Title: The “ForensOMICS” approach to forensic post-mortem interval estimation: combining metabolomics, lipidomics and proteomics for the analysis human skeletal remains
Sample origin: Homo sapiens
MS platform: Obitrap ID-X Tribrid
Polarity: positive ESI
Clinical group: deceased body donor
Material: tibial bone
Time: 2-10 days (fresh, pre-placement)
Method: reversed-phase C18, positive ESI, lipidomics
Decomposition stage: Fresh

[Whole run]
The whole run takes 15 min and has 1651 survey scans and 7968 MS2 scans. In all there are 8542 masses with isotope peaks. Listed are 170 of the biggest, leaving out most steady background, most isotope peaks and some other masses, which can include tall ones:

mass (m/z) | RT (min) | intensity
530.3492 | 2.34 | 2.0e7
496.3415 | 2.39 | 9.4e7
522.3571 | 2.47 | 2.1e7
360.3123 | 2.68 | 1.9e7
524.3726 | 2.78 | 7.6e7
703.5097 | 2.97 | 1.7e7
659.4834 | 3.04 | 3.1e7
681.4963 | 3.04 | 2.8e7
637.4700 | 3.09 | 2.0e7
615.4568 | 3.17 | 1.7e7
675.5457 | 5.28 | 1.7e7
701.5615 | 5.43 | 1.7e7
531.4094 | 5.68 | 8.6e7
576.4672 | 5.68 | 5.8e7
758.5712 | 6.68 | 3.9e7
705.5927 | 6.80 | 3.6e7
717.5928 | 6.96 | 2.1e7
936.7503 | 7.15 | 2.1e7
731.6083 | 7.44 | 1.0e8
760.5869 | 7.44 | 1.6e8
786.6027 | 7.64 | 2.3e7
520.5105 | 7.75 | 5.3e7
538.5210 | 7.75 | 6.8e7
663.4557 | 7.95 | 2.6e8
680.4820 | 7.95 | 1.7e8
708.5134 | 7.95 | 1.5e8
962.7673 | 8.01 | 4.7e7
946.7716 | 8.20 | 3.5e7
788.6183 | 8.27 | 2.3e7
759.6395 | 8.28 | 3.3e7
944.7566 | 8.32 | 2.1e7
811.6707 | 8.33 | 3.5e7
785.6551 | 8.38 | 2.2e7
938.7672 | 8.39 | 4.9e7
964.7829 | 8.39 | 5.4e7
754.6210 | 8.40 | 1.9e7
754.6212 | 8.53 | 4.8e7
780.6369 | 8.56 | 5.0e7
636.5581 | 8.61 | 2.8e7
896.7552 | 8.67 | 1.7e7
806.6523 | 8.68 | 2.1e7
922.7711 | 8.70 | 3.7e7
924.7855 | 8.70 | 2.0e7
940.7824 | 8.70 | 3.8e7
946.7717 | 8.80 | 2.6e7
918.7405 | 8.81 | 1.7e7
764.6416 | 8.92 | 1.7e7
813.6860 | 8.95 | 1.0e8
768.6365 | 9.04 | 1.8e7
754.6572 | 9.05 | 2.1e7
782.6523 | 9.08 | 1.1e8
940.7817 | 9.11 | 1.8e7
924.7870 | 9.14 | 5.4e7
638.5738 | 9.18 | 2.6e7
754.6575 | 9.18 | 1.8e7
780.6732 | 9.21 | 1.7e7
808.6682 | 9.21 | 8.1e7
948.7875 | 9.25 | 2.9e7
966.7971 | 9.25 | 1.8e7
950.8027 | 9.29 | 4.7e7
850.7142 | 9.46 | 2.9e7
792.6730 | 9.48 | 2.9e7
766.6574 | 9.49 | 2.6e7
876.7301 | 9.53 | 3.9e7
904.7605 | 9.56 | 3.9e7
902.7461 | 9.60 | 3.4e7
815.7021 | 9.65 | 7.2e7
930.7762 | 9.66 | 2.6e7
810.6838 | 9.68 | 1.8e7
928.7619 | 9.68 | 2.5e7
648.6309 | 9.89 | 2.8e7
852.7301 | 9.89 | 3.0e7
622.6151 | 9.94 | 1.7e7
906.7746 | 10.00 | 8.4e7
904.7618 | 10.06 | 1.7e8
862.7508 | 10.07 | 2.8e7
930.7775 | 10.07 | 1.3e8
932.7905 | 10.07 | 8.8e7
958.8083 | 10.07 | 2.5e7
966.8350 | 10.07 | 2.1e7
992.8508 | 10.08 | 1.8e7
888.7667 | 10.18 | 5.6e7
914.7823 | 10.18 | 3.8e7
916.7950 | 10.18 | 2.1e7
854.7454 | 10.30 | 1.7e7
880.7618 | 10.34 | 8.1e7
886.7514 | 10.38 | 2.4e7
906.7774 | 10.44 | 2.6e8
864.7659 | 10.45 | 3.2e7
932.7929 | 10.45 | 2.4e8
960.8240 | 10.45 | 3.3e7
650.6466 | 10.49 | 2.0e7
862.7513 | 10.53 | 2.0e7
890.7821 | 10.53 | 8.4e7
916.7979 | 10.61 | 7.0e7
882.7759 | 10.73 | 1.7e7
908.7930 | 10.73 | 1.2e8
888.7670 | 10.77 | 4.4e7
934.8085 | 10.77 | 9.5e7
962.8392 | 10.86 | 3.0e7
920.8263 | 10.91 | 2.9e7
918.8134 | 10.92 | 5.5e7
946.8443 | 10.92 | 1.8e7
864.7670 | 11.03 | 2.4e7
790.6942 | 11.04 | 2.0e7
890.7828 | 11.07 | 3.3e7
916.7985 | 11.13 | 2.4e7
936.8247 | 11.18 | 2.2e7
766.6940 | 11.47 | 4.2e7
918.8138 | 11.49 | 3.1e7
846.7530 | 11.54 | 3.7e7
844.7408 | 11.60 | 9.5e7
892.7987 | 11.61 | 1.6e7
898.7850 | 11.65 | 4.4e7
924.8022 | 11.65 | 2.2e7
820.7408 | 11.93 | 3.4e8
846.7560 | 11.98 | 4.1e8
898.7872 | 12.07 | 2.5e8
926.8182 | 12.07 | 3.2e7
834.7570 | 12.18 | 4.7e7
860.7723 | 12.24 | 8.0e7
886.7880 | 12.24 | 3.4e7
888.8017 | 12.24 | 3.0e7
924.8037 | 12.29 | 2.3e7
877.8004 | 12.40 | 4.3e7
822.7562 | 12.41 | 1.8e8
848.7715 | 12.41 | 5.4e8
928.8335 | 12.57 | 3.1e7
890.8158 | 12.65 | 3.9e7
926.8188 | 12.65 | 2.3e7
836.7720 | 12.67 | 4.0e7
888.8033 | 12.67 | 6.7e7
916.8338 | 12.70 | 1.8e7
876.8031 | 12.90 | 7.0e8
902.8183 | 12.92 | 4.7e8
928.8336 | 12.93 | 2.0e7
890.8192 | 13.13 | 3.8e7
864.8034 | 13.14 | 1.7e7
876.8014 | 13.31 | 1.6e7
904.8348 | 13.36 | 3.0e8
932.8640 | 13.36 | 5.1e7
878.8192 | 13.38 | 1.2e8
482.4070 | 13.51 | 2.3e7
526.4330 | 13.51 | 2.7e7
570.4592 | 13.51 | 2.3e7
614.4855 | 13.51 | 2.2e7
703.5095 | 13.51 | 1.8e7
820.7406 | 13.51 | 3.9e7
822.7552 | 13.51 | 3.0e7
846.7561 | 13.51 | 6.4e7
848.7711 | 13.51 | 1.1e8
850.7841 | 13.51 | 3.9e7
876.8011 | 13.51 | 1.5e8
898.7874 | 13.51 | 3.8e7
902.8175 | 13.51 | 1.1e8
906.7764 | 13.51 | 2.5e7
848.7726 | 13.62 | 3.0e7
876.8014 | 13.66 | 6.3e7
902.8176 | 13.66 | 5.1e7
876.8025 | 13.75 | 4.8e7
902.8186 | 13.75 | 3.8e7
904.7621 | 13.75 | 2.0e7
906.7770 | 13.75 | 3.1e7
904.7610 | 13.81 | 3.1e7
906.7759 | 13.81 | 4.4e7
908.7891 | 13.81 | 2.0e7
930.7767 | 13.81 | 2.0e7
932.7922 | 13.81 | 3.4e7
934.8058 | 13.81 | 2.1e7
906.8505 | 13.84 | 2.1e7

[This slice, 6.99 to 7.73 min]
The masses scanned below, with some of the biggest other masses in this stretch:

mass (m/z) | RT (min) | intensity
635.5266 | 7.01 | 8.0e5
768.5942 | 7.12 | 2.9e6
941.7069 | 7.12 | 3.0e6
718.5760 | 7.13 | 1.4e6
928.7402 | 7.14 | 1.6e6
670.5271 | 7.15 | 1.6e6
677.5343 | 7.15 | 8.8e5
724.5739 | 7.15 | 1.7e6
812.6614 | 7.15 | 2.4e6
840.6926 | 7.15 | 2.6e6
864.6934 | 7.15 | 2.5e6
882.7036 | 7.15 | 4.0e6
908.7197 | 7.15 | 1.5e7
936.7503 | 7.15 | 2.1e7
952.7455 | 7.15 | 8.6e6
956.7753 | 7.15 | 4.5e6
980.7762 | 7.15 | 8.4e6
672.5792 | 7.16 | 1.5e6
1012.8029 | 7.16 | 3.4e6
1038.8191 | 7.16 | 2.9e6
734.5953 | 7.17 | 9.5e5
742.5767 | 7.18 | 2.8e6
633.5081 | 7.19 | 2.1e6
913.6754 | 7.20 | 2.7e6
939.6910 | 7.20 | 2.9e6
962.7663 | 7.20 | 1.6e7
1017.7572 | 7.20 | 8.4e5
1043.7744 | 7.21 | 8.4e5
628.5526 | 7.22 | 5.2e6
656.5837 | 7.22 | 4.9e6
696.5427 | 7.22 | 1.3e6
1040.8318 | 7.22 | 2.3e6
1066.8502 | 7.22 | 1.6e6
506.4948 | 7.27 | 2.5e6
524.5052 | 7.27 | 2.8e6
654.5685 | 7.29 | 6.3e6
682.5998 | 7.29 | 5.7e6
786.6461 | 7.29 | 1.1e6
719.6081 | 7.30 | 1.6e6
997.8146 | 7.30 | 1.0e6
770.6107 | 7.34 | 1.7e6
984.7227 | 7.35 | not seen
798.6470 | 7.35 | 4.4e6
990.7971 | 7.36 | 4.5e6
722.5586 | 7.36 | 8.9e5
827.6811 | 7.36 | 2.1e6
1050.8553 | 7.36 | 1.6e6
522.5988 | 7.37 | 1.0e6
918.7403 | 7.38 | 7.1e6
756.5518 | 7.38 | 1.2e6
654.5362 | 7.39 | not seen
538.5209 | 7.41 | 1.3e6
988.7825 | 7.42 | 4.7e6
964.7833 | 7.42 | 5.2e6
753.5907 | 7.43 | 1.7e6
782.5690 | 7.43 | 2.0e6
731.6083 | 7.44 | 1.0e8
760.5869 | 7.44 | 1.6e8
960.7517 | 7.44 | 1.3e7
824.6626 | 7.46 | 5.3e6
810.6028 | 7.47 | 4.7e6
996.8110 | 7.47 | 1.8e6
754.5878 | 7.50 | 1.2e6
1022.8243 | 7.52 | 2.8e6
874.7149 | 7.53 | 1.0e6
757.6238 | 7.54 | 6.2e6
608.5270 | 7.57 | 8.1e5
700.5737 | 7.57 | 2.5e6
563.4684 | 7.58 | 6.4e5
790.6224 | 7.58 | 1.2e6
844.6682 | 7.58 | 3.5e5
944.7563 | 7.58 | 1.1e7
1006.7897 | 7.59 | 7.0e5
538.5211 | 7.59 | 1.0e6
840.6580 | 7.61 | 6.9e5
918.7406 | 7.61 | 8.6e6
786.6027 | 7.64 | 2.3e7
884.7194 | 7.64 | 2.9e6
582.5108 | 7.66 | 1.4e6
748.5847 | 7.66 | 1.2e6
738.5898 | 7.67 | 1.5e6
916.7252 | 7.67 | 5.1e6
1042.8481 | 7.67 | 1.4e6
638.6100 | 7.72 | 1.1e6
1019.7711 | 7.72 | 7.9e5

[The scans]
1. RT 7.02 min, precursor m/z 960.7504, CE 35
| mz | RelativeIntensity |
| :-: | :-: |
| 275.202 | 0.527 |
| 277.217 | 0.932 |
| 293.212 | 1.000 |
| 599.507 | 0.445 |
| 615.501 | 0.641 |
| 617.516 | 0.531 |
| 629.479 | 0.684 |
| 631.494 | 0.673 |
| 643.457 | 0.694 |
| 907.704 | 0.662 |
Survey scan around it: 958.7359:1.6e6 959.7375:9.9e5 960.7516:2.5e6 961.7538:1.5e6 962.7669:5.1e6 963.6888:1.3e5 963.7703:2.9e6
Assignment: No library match. Formula: undetermined.

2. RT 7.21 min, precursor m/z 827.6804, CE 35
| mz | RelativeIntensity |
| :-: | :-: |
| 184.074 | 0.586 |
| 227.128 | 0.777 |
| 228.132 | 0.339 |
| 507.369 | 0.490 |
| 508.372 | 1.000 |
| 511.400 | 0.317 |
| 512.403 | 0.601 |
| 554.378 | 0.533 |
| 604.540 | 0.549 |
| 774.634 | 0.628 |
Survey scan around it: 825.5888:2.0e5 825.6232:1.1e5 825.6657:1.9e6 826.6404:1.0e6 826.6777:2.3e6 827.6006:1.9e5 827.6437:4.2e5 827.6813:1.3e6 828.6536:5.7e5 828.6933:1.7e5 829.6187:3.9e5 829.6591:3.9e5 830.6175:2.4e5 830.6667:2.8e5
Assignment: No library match. Formula: undetermined.

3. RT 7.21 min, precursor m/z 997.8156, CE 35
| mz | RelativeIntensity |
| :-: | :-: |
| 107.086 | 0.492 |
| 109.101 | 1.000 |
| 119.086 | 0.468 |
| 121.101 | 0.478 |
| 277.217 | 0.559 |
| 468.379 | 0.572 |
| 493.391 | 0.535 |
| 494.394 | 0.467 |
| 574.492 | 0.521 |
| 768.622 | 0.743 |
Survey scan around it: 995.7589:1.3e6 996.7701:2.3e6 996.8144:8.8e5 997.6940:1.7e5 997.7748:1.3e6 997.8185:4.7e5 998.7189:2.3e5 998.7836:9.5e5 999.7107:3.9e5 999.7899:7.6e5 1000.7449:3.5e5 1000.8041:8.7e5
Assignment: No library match. Formula: undetermined. Low-mass fragments fit 119.086 C9H11+, 109.101 C8H13+, 107.086 C8H11+. The spectrum may be mixed.

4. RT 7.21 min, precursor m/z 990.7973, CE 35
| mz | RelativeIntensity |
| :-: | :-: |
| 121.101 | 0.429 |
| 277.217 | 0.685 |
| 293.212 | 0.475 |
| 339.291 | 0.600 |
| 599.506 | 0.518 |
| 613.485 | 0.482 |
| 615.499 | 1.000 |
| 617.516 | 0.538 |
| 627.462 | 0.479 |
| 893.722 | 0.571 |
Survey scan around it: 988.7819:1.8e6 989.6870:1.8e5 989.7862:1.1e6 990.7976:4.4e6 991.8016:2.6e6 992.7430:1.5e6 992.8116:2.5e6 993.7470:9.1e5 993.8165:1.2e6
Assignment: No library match. Formula: undetermined.

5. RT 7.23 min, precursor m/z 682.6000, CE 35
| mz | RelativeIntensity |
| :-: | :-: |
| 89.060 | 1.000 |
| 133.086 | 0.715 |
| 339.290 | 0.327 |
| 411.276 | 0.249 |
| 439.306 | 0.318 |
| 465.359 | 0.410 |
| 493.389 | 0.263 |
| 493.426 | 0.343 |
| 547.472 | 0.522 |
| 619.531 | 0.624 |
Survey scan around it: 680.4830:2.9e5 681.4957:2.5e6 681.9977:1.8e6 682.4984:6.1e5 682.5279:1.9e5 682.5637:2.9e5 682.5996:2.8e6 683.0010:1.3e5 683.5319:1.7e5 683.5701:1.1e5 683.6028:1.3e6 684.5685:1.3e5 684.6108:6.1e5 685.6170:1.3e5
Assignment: C41H80NO6+; most likely C41H76O6 as [M+NH4]+. No structure assigned. Confidence 0.79. The spectrum may be mixed.
Peaks: m/z 339.290 C21H39O3+; m/z 493.426 C31H57O4+ (C10H23NO2 lost); m/z 619.531 C39H71O5+

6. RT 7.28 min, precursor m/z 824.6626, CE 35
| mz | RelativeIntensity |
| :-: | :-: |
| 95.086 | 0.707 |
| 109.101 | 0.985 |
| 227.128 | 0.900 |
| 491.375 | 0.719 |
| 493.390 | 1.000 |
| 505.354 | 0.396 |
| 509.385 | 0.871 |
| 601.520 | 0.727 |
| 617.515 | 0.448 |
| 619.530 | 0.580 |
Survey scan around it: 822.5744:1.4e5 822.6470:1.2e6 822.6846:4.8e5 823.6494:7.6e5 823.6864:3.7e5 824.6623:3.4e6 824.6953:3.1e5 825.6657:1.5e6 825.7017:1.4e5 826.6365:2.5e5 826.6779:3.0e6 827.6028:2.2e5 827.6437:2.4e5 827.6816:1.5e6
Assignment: Tentative composition C48H90NO9+.
Peaks: m/z 95.086 C7H11+; m/z 109.101 C8H13+; m/z 227.128 C12H19O4+; m/z 491.375 C30H51O5+; m/z 493.390 C30H53O5+; m/z 509.385 C30H53O6+; m/z 601.520 C39H69O4+; m/z 617.515 C39H69O5+; m/z 619.530 C39H71O5+

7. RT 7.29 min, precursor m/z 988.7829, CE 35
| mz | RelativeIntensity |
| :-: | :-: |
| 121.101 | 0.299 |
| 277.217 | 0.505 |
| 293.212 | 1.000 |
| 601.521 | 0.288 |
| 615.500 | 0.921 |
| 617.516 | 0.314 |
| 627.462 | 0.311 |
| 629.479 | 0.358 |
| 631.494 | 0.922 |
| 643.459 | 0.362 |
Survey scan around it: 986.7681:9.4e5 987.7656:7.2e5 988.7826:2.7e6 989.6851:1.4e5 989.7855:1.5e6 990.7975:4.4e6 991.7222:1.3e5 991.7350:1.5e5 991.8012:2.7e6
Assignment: Tentative composition C59H106NO10+.
Peaks: m/z 277.217 C18H29O2+; m/z 293.212 C18H29O3+; m/z 601.521 C39H69O4+; m/z 615.500 C39H67O5+; m/z 617.516 C39H69O5+; m/z 627.462 C39H63O6+; m/z 629.479 C39H65O6+; m/z 631.494 C39H67O6+; m/z 643.459 C39H63O7+

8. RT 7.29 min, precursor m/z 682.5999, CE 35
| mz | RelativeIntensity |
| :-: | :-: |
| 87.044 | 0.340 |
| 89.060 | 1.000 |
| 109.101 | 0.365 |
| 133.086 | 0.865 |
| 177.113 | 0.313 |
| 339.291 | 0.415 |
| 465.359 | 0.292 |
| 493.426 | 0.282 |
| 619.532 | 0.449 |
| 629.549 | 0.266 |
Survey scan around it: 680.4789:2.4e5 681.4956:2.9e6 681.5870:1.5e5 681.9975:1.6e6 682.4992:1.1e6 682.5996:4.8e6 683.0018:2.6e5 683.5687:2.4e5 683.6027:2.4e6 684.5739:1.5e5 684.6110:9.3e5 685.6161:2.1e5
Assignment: C41H80NO6+; most likely C41H76O6 as [M+NH4]+. No structure assigned. Confidence 0.85.
Peaks: m/z 87.044 C4H7O2+; m/z 109.101 C8H13+; m/z 339.291 C21H39O3+; m/z 493.426 C31H57O4+ (C10H23NO2 lost); m/z 619.532 C39H71O5+; m/z 629.549 C41H73O4+ (2 H2O + NH3 lost)

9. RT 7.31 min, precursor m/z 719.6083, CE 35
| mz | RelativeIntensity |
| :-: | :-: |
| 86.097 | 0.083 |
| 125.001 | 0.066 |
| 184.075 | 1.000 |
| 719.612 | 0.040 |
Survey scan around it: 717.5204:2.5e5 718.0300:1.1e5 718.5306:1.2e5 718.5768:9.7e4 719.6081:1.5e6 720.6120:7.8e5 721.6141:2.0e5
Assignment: C40H84N2O6P+; most likely C40H83N2O6P as [M+H]+. No structure assigned. Confidence 0.89. Likely class: Sphingolipids.
Peaks: m/z 86.097 C5H12N+; m/z 125.001 C2H6O4P+; m/z 184.075 C12H10NO+; m/z 719.612 precursor

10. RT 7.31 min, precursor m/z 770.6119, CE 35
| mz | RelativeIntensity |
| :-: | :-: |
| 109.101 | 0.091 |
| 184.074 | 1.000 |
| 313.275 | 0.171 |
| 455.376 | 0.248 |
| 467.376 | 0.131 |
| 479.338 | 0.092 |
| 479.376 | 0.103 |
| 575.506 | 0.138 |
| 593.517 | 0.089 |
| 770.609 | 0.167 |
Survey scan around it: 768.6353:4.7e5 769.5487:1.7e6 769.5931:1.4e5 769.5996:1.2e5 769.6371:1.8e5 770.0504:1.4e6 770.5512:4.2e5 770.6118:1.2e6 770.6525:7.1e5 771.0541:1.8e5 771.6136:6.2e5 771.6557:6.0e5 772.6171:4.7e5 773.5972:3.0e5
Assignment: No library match. Formula: undetermined. Low-mass fragments fit 109.101 C8H13+. The spectrum may be mixed.

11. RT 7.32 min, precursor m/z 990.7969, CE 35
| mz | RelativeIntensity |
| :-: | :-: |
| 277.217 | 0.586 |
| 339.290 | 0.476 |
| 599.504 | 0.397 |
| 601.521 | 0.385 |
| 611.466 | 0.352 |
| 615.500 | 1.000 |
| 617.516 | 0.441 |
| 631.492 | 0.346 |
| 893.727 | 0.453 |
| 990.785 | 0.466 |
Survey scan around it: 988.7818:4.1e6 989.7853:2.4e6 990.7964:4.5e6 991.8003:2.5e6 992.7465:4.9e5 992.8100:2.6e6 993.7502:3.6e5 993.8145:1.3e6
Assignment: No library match. Formula: undetermined.

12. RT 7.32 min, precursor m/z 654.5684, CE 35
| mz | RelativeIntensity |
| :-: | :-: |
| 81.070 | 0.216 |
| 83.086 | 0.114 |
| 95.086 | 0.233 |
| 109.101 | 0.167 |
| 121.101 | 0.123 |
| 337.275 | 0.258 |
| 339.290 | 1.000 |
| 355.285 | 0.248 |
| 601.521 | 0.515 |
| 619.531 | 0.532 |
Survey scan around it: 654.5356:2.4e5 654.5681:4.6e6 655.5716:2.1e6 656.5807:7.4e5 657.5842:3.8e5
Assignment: C39H76NO6+; most likely C39H72O6 as [M+NH4]+. No structure assigned. Confidence 0.95.
Peaks: m/z 81.070 C6H9+; m/z 83.086 C6H11+; m/z 95.086 C7H11+; m/z 109.101 C8H13+; m/z 337.275 C21H37O3+; m/z 339.290 C21H39O3+; m/z 355.285 C21H39O4+; m/z 601.521 C39H69O4+ (2 H2O + NH3 lost); m/z 619.531 C39H71O5+ (H2O + NH3 lost)

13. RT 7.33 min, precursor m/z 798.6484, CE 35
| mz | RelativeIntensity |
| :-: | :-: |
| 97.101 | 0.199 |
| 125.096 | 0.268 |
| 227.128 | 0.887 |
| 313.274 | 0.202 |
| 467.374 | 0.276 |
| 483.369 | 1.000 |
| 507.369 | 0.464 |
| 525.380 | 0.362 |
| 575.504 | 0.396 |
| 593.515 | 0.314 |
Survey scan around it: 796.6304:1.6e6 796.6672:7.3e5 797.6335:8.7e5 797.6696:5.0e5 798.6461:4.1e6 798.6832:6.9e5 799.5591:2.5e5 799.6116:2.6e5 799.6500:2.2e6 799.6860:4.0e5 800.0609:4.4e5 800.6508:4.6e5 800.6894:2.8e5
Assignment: Tentative composition C46H88NO9+. Confidence 0.69.
Peaks: m/z 97.101 C7H13+; m/z 125.096 C8H13O+; m/z 227.128 C12H19O4+; m/z 313.274 C19H37O3+; m/z 467.374 C28H51O5+; m/z 483.369 C28H51O6+; m/z 525.380 C30H53O7+; m/z 575.504 C37H67O4+; m/z 593.515 C37H69O5+

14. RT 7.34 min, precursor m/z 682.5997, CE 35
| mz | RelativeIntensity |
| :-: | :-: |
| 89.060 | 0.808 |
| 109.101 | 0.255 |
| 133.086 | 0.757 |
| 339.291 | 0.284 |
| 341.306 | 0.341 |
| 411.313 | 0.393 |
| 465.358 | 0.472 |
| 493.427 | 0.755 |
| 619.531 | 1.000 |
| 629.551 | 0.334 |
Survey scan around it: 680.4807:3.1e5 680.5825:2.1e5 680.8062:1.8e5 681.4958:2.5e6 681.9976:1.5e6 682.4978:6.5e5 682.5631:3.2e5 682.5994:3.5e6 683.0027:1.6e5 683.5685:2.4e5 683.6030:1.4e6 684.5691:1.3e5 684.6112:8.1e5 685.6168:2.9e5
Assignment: Tentative composition C41H80NO6+. Confidence 0.61.
Peaks: m/z 109.101 C8H13+; m/z 339.291 C21H39O3+; m/z 341.306 C21H41O3+; m/z 493.427 C31H57O4+ (C10H23NO2 lost); m/z 619.531 C39H71O5+; m/z 629.551 C41H73O4+ (2 H2O + NH3 lost)

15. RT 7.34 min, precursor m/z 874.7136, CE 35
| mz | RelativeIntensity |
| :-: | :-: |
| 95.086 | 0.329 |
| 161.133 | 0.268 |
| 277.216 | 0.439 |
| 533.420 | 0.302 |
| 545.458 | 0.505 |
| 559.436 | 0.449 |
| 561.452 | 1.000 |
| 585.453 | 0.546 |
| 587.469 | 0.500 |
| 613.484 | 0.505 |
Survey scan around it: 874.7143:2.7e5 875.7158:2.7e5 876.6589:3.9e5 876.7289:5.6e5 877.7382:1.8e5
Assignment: Tentative composition C53H96NO8+.
Peaks: m/z 95.086 C7H11+; m/z 161.133 C12H17+; m/z 277.216 C18H29O2+; m/z 533.420 C33H57O5+; m/z 545.458 C35H61O4+; m/z 559.436 C35H59O5+; m/z 561.452 C35H61O5+; m/z 585.453 C37H61O5+; m/z 587.469 C37H63O5+; m/z 613.484 C39H65O5+

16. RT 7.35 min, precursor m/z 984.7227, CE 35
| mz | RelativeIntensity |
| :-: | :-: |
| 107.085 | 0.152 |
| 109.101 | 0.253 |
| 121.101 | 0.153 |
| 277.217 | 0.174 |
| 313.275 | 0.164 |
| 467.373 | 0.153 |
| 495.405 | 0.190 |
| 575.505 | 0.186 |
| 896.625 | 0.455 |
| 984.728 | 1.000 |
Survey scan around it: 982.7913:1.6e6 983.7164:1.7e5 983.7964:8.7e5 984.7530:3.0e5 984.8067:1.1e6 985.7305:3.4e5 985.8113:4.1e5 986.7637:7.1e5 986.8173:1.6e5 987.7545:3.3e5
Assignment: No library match. Formula: undetermined. Low-mass fragments fit 109.101 C8H13+, 107.085 C8H11+.

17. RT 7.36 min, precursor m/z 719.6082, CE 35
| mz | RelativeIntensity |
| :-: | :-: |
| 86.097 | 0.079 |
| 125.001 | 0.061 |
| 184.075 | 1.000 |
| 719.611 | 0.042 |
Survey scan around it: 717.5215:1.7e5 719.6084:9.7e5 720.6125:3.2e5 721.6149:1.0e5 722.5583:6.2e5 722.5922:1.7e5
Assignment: C40H84N2O6P+; most likely C40H83N2O6P as [M+H]+. No structure assigned. Confidence 0.89. Likely class: Sphingolipids.
Peaks: m/z 86.097 C5H12N+; m/z 125.001 C2H6O4P+; m/z 184.075 C12H10NO+; m/z 719.611 precursor

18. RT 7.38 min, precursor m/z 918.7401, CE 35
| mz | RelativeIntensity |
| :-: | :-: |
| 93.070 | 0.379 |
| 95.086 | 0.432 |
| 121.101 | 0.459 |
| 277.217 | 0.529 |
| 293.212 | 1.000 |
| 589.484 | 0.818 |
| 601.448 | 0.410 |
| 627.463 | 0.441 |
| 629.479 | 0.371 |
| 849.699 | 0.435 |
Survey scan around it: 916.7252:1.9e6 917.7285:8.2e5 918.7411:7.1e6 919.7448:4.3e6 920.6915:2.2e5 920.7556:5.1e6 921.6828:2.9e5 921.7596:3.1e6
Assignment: Tentative composition C55H100NO9+.
Peaks: m/z 93.070 C7H9+; m/z 95.086 C7H11+; m/z 277.217 C18H29O2+; m/z 293.212 C18H29O3+; m/z 589.484 C37H65O5+; m/z 601.448 C37H61O6+; m/z 629.479 C39H65O6+

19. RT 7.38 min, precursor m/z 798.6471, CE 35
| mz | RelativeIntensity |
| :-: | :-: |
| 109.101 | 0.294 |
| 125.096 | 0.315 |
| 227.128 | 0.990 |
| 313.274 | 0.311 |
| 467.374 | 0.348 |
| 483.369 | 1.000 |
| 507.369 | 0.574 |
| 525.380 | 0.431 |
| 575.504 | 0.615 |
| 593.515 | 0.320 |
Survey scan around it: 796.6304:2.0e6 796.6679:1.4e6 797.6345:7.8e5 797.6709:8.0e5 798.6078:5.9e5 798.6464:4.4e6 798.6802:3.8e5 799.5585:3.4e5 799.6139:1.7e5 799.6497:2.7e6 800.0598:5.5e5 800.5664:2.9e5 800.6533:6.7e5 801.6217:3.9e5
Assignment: Tentative composition C46H88NO9+. Confidence 0.69.
Peaks: m/z 109.101 C8H13+; m/z 125.096 C8H13O+; m/z 227.128 C12H19O4+; m/z 313.274 C19H37O3+; m/z 467.374 C28H51O5+; m/z 483.369 C28H51O6+; m/z 525.380 C30H53O7+; m/z 575.504 C37H67O4+; m/z 593.515 C37H69O5+

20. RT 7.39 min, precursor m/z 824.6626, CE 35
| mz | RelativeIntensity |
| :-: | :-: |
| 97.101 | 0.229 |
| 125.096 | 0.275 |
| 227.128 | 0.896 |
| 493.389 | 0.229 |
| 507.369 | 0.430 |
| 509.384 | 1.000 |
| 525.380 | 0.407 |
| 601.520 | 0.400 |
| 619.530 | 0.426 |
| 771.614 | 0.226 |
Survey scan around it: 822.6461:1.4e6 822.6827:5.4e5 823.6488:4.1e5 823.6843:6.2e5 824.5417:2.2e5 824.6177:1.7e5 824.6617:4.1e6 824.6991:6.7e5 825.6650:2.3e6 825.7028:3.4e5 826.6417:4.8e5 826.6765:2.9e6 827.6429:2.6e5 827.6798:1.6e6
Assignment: Tentative composition C48H90NO9+.
Peaks: m/z 97.101 C7H13+; m/z 125.096 C8H13O+; m/z 227.128 C12H19O4+; m/z 493.389 C30H53O5+; m/z 507.369 C30H51O6+; m/z 509.384 C30H53O6+; m/z 525.380 C30H53O7+; m/z 601.520 C39H69O4+; m/z 619.530 C39H71O5+; m/z 771.614 C48H83O7+ (2 H2O + NH3 lost)

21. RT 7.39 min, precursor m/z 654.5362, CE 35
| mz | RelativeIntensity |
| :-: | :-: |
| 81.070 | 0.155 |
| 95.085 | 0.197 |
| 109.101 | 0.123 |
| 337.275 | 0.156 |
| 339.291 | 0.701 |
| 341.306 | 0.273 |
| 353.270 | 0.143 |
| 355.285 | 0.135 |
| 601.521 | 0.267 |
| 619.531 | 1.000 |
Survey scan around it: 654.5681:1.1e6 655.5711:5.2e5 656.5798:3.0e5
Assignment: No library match. Formula: undetermined. Low-mass fragments fit 109.101 C8H13+, 95.085 C7H11+, 81.070 C6H9+.

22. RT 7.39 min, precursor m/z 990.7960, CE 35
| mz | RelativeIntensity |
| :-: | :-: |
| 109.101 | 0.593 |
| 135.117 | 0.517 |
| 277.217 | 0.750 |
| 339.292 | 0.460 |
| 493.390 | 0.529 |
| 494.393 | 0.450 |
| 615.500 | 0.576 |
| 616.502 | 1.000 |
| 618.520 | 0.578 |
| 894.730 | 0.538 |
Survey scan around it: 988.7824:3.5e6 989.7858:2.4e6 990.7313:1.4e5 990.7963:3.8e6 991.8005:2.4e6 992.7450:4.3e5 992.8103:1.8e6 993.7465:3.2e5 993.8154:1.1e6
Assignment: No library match. Formula: undetermined. Low-mass fragments fit 109.101 C8H13+.

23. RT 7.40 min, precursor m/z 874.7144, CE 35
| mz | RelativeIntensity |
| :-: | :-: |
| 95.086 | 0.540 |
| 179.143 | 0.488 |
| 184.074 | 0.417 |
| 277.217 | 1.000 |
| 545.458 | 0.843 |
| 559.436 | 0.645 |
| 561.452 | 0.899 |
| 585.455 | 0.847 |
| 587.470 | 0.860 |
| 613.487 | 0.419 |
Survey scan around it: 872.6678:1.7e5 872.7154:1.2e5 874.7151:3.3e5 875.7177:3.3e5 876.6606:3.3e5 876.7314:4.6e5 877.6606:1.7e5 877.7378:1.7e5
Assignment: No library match. Formula: undetermined. Low-mass fragments fit 95.086 C7H11+.

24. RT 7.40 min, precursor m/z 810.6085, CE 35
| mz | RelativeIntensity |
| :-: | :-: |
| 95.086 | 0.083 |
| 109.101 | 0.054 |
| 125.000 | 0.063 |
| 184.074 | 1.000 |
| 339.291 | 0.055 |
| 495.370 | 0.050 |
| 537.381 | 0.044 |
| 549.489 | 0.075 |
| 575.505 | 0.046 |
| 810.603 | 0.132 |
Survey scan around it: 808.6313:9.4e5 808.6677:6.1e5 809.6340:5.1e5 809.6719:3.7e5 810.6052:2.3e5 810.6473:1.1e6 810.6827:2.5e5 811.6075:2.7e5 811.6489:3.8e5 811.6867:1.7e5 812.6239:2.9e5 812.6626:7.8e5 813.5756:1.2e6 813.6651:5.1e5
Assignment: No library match. Formula: undetermined. Low-mass fragments fit 109.101 C8H13+, 95.086 C7H11+. The spectrum may be mixed.

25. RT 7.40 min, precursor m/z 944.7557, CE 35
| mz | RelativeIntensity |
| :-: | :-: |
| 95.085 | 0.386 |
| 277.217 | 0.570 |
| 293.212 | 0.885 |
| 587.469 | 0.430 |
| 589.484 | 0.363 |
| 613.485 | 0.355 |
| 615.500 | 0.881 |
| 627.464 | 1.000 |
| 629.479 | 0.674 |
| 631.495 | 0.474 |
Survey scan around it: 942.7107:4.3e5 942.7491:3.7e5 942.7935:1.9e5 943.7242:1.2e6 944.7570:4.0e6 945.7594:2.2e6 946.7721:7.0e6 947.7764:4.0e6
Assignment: C57H102NO9+; most likely C57H98O9 as [M+NH4]+. No structure assigned. Confidence 0.88.
Peaks: m/z 95.085 C7H11+; m/z 277.217 C18H29O2+; m/z 293.212 C18H29O3+; m/z 587.469 C37H63O5+; m/z 589.484 C37H65O5+; m/z 613.485 C39H65O5+; m/z 615.500 C39H67O5+; m/z 627.464 C39H63O6+; m/z 629.479 C39H65O6+; m/z 631.495 C39H67O6+

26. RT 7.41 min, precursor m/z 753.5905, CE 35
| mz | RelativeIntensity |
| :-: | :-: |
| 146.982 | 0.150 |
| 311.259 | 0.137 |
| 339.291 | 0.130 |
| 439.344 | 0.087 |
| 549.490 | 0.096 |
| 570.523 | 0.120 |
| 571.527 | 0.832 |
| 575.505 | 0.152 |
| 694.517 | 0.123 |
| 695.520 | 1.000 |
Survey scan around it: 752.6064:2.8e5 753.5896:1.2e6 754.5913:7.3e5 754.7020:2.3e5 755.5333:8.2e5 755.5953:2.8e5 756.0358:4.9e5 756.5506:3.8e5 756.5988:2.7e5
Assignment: Probably SM 36:1;O2, C41H83N2O6P, as [M+Na]+. Confidence 0.84.
Peaks: m/z 146.982 C2H5NaO4P+; m/z 694.517 C38H74NNaO6P+ (C3H9N lost)

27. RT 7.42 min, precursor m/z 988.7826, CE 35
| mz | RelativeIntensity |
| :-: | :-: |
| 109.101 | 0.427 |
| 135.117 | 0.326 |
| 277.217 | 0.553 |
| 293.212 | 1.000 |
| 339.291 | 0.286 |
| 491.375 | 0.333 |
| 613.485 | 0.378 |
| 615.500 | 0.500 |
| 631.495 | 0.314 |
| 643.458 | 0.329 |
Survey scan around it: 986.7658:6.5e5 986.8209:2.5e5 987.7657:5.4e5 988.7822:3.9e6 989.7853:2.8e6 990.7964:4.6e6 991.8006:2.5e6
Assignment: Tentative composition C59H106NO10+. Confidence 0.55.
Peaks: m/z 109.101 C8H13+; m/z 277.217 C18H29O2+; m/z 293.212 C18H29O3+; m/z 339.291 C24H37N+•; m/z 491.375 C30H51O5+; m/z 613.485 C39H65O5+; m/z 615.500 C39H67O5+; m/z 631.495 C39H67O6+; m/z 643.458 C39H63O7+

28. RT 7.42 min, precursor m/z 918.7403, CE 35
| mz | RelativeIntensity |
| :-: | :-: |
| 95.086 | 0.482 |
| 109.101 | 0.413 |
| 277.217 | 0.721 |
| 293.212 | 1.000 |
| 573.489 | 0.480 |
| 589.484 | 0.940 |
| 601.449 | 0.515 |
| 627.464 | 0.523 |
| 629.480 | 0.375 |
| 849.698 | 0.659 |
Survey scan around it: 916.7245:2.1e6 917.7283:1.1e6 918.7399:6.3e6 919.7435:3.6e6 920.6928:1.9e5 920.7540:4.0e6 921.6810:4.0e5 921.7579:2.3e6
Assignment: Tentative composition C55H100NO9+.
Peaks: m/z 95.086 C7H11+; m/z 109.101 C8H13+; m/z 277.217 C18H29O2+; m/z 293.212 C18H29O3+; m/z 573.489 C37H65O4+; m/z 589.484 C37H65O5+; m/z 601.449 C37H61O6+; m/z 629.480 C39H65O6+

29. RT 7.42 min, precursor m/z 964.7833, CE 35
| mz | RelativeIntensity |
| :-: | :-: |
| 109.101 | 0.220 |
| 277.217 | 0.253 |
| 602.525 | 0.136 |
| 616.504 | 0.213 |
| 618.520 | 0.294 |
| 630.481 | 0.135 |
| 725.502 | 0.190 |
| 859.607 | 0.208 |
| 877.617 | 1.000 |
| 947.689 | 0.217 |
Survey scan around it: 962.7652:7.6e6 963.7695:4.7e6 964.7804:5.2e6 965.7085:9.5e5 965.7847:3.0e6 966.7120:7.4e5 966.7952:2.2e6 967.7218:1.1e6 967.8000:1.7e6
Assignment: Tentative composition C57H106NO10+. Another ion of the same compound would help confirm this.

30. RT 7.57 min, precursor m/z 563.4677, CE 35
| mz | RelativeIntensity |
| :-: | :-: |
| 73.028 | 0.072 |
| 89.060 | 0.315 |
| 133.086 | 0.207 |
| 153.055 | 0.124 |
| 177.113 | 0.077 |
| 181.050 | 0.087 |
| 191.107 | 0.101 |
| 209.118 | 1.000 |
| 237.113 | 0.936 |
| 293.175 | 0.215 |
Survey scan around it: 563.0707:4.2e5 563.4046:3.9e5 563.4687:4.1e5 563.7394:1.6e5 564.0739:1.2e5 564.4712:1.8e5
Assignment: C35H63O5+; most likely C35H62O5 as [M+H]+. No structure assigned. Confidence 0.94.
Peaks: m/z 73.028 C3H5O2+; m/z 153.055 C8H9O3+; m/z 181.050 C9H9O4+; m/z 191.107 C12H15O2+; m/z 209.118 C12H17O3+; m/z 237.113 C13H17O4+; m/z 293.175 C17H25O4+

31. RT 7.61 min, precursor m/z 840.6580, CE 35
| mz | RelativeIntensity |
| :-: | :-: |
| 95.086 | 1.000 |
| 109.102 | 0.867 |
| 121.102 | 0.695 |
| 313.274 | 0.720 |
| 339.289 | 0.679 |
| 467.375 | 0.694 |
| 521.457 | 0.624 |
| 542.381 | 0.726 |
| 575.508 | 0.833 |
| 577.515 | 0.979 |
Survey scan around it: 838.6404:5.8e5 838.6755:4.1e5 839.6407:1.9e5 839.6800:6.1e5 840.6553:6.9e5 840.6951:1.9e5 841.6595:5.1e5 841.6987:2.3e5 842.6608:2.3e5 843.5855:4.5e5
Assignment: Tentative composition C48H90NO10+. This spectrum alone may not be enough to confirm it. Confidence 0.69.
Peaks: m/z 95.086 C7H11+; m/z 109.102 C8H13+; m/z 313.274 C19H37O3+; m/z 339.289 C21H39O3+; m/z 467.375 C28H51O5+; m/z 521.457 C33H61O4+; m/z 542.381 C30H54O8+•

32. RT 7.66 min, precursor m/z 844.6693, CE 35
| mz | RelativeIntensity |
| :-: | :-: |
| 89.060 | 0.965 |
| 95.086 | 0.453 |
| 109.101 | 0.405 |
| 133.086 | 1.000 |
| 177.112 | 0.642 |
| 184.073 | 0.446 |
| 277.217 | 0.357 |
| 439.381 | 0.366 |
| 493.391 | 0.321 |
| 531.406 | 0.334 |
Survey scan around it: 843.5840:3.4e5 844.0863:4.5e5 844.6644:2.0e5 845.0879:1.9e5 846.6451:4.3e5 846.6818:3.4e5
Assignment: Tentative composition C48H93NO8P+. What was isolated is the M+2 isotope of that ion. Confidence 0.65. The spectrum may be mixed.

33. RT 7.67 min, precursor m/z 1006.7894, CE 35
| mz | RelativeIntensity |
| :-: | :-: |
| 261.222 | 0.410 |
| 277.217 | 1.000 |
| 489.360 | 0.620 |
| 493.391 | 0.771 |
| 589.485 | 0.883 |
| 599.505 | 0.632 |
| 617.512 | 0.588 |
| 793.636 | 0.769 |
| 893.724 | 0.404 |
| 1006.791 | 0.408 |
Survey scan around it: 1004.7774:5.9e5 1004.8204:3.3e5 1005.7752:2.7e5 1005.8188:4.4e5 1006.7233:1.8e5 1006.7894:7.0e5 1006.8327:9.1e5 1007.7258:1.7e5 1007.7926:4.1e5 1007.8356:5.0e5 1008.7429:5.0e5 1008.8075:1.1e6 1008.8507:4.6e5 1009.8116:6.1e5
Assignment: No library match. Formula: undetermined. The spectrum may be mixed.

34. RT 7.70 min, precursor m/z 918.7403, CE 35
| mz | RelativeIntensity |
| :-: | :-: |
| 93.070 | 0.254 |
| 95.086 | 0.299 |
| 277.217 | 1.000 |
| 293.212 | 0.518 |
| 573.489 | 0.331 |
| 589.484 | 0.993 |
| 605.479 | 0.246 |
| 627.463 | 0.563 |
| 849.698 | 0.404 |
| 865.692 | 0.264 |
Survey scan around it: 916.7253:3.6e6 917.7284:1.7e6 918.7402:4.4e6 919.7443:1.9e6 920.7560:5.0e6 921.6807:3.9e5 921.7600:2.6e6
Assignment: Tentative composition C55H100NO9+.
Peaks: m/z 93.070 C7H9+; m/z 95.086 C7H11+; m/z 277.217 C18H29O2+; m/z 293.212 C18H29O3+; m/z 573.489 C37H65O4+; m/z 589.484 C37H65O5+; m/z 605.479 C37H65O6+; m/z 865.692 C55H93O7+ (2 H2O + NH3 lost)

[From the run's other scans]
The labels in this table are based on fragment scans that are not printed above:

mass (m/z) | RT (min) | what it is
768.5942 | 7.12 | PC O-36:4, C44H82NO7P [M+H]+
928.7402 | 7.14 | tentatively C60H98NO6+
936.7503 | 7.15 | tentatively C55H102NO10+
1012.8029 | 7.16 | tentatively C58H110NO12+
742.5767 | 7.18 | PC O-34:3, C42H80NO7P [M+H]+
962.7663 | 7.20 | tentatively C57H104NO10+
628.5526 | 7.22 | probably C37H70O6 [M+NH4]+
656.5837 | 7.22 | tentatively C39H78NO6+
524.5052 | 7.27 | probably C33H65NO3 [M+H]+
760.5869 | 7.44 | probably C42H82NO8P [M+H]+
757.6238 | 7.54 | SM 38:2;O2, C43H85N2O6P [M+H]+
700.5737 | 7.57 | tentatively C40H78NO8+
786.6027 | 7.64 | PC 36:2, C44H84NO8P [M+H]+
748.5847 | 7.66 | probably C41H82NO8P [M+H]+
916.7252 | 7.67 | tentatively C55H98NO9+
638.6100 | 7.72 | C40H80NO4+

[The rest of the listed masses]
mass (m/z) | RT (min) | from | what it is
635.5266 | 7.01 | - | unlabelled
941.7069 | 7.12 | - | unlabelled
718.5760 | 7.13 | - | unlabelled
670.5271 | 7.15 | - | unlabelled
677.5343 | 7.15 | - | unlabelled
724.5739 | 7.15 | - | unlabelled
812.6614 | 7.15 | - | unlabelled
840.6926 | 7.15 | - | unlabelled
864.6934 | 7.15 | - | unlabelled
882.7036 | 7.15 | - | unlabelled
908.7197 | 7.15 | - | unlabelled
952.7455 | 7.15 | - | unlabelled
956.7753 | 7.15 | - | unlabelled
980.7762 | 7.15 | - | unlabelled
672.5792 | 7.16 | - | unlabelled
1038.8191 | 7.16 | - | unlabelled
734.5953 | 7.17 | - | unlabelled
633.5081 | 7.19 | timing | probably [M+Na]+ of the molecule that gives 628.5526 (C37H70O6)
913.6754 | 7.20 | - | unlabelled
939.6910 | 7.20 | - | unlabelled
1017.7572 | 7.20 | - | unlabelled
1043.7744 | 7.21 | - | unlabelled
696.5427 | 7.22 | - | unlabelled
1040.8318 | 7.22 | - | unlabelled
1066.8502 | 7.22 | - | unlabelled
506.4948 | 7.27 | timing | probably [M+H-H2O]+ of the molecule that gives 524.5052 (C33H65NO3)
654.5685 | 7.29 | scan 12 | probably C39H72O6 [M+NH4]+
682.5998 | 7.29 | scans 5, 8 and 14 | probably C41H76O6 [M+NH4]+ (the spectrum may be mixed)
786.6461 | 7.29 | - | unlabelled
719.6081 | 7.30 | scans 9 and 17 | probably C40H83N2O6P [M+H]+
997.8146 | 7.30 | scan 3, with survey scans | probably an isotope peak of 996.8110
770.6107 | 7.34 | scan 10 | unlabelled
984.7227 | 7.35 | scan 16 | unlabelled
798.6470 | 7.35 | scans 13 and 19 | tentatively C46H88NO9+
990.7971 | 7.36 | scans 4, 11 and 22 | unlabelled
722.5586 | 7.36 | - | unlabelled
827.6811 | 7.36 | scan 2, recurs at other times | unlabelled (perhaps background, or a peak's tail)
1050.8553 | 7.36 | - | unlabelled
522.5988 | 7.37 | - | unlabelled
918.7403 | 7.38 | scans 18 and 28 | tentatively C55H100NO9+
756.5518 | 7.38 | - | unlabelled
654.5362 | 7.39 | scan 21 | unlabelled
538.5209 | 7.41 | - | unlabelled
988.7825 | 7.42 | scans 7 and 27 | tentatively C59H106NO10+
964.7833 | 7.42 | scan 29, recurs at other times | tentatively C57H106NO10+ (perhaps background, or a peak's tail)
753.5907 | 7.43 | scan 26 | likely SM 36:1;O2, C41H83N2O6P [M+Na]+
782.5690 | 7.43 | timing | probably [M+Na]+ of the molecule that gives 760.5869 (C42H82NO8P)
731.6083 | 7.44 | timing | probably [M+H]+ of the molecule that gives 753.5907 (likely SM 36:1;O2)
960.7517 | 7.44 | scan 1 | unlabelled
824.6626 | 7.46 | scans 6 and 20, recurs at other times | tentatively C48H90NO9+ (perhaps background, or a peak's tail)
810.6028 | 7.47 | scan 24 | unlabelled
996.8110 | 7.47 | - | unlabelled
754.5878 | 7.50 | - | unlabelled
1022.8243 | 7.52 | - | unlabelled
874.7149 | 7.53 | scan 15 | tentatively C53H96NO8+
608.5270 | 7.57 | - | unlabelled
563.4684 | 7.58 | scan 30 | probably C35H62O5 [M+H]+
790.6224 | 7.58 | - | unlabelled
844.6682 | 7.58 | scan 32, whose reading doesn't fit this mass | unlabelled
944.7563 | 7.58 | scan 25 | probably C57H98O9 [M+NH4]+
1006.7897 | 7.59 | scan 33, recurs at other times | unlabelled (perhaps background, or a peak's tail)
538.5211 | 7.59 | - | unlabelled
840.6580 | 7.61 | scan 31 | tentatively C48H90NO10+
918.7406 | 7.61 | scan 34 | tentatively C55H100NO9+
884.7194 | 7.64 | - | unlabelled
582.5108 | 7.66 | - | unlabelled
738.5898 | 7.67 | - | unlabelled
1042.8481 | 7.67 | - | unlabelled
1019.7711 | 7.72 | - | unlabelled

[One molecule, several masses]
- At 7.22 min, 2 masses probably come from one molecule, C37H70O6: 628.5526 [M+NH4]+ and 633.5081 [M+Na]+.
- At 7.27 min, 2 masses probably come from one molecule, C33H65NO3: 524.5052 [M+H]+ and 506.4948 [M+H-H2O]+.
- At 7.43 min, 2 masses probably come from one molecule, likely SM 36:1;O2 (C41H83N2O6P): 753.5907 [M+Na]+ and 731.6083 [M+H]+.
- At 7.44 min, 2 masses probably come from one molecule, C42H82NO8P: 760.5869 [M+H]+ and 782.5690 [M+Na]+.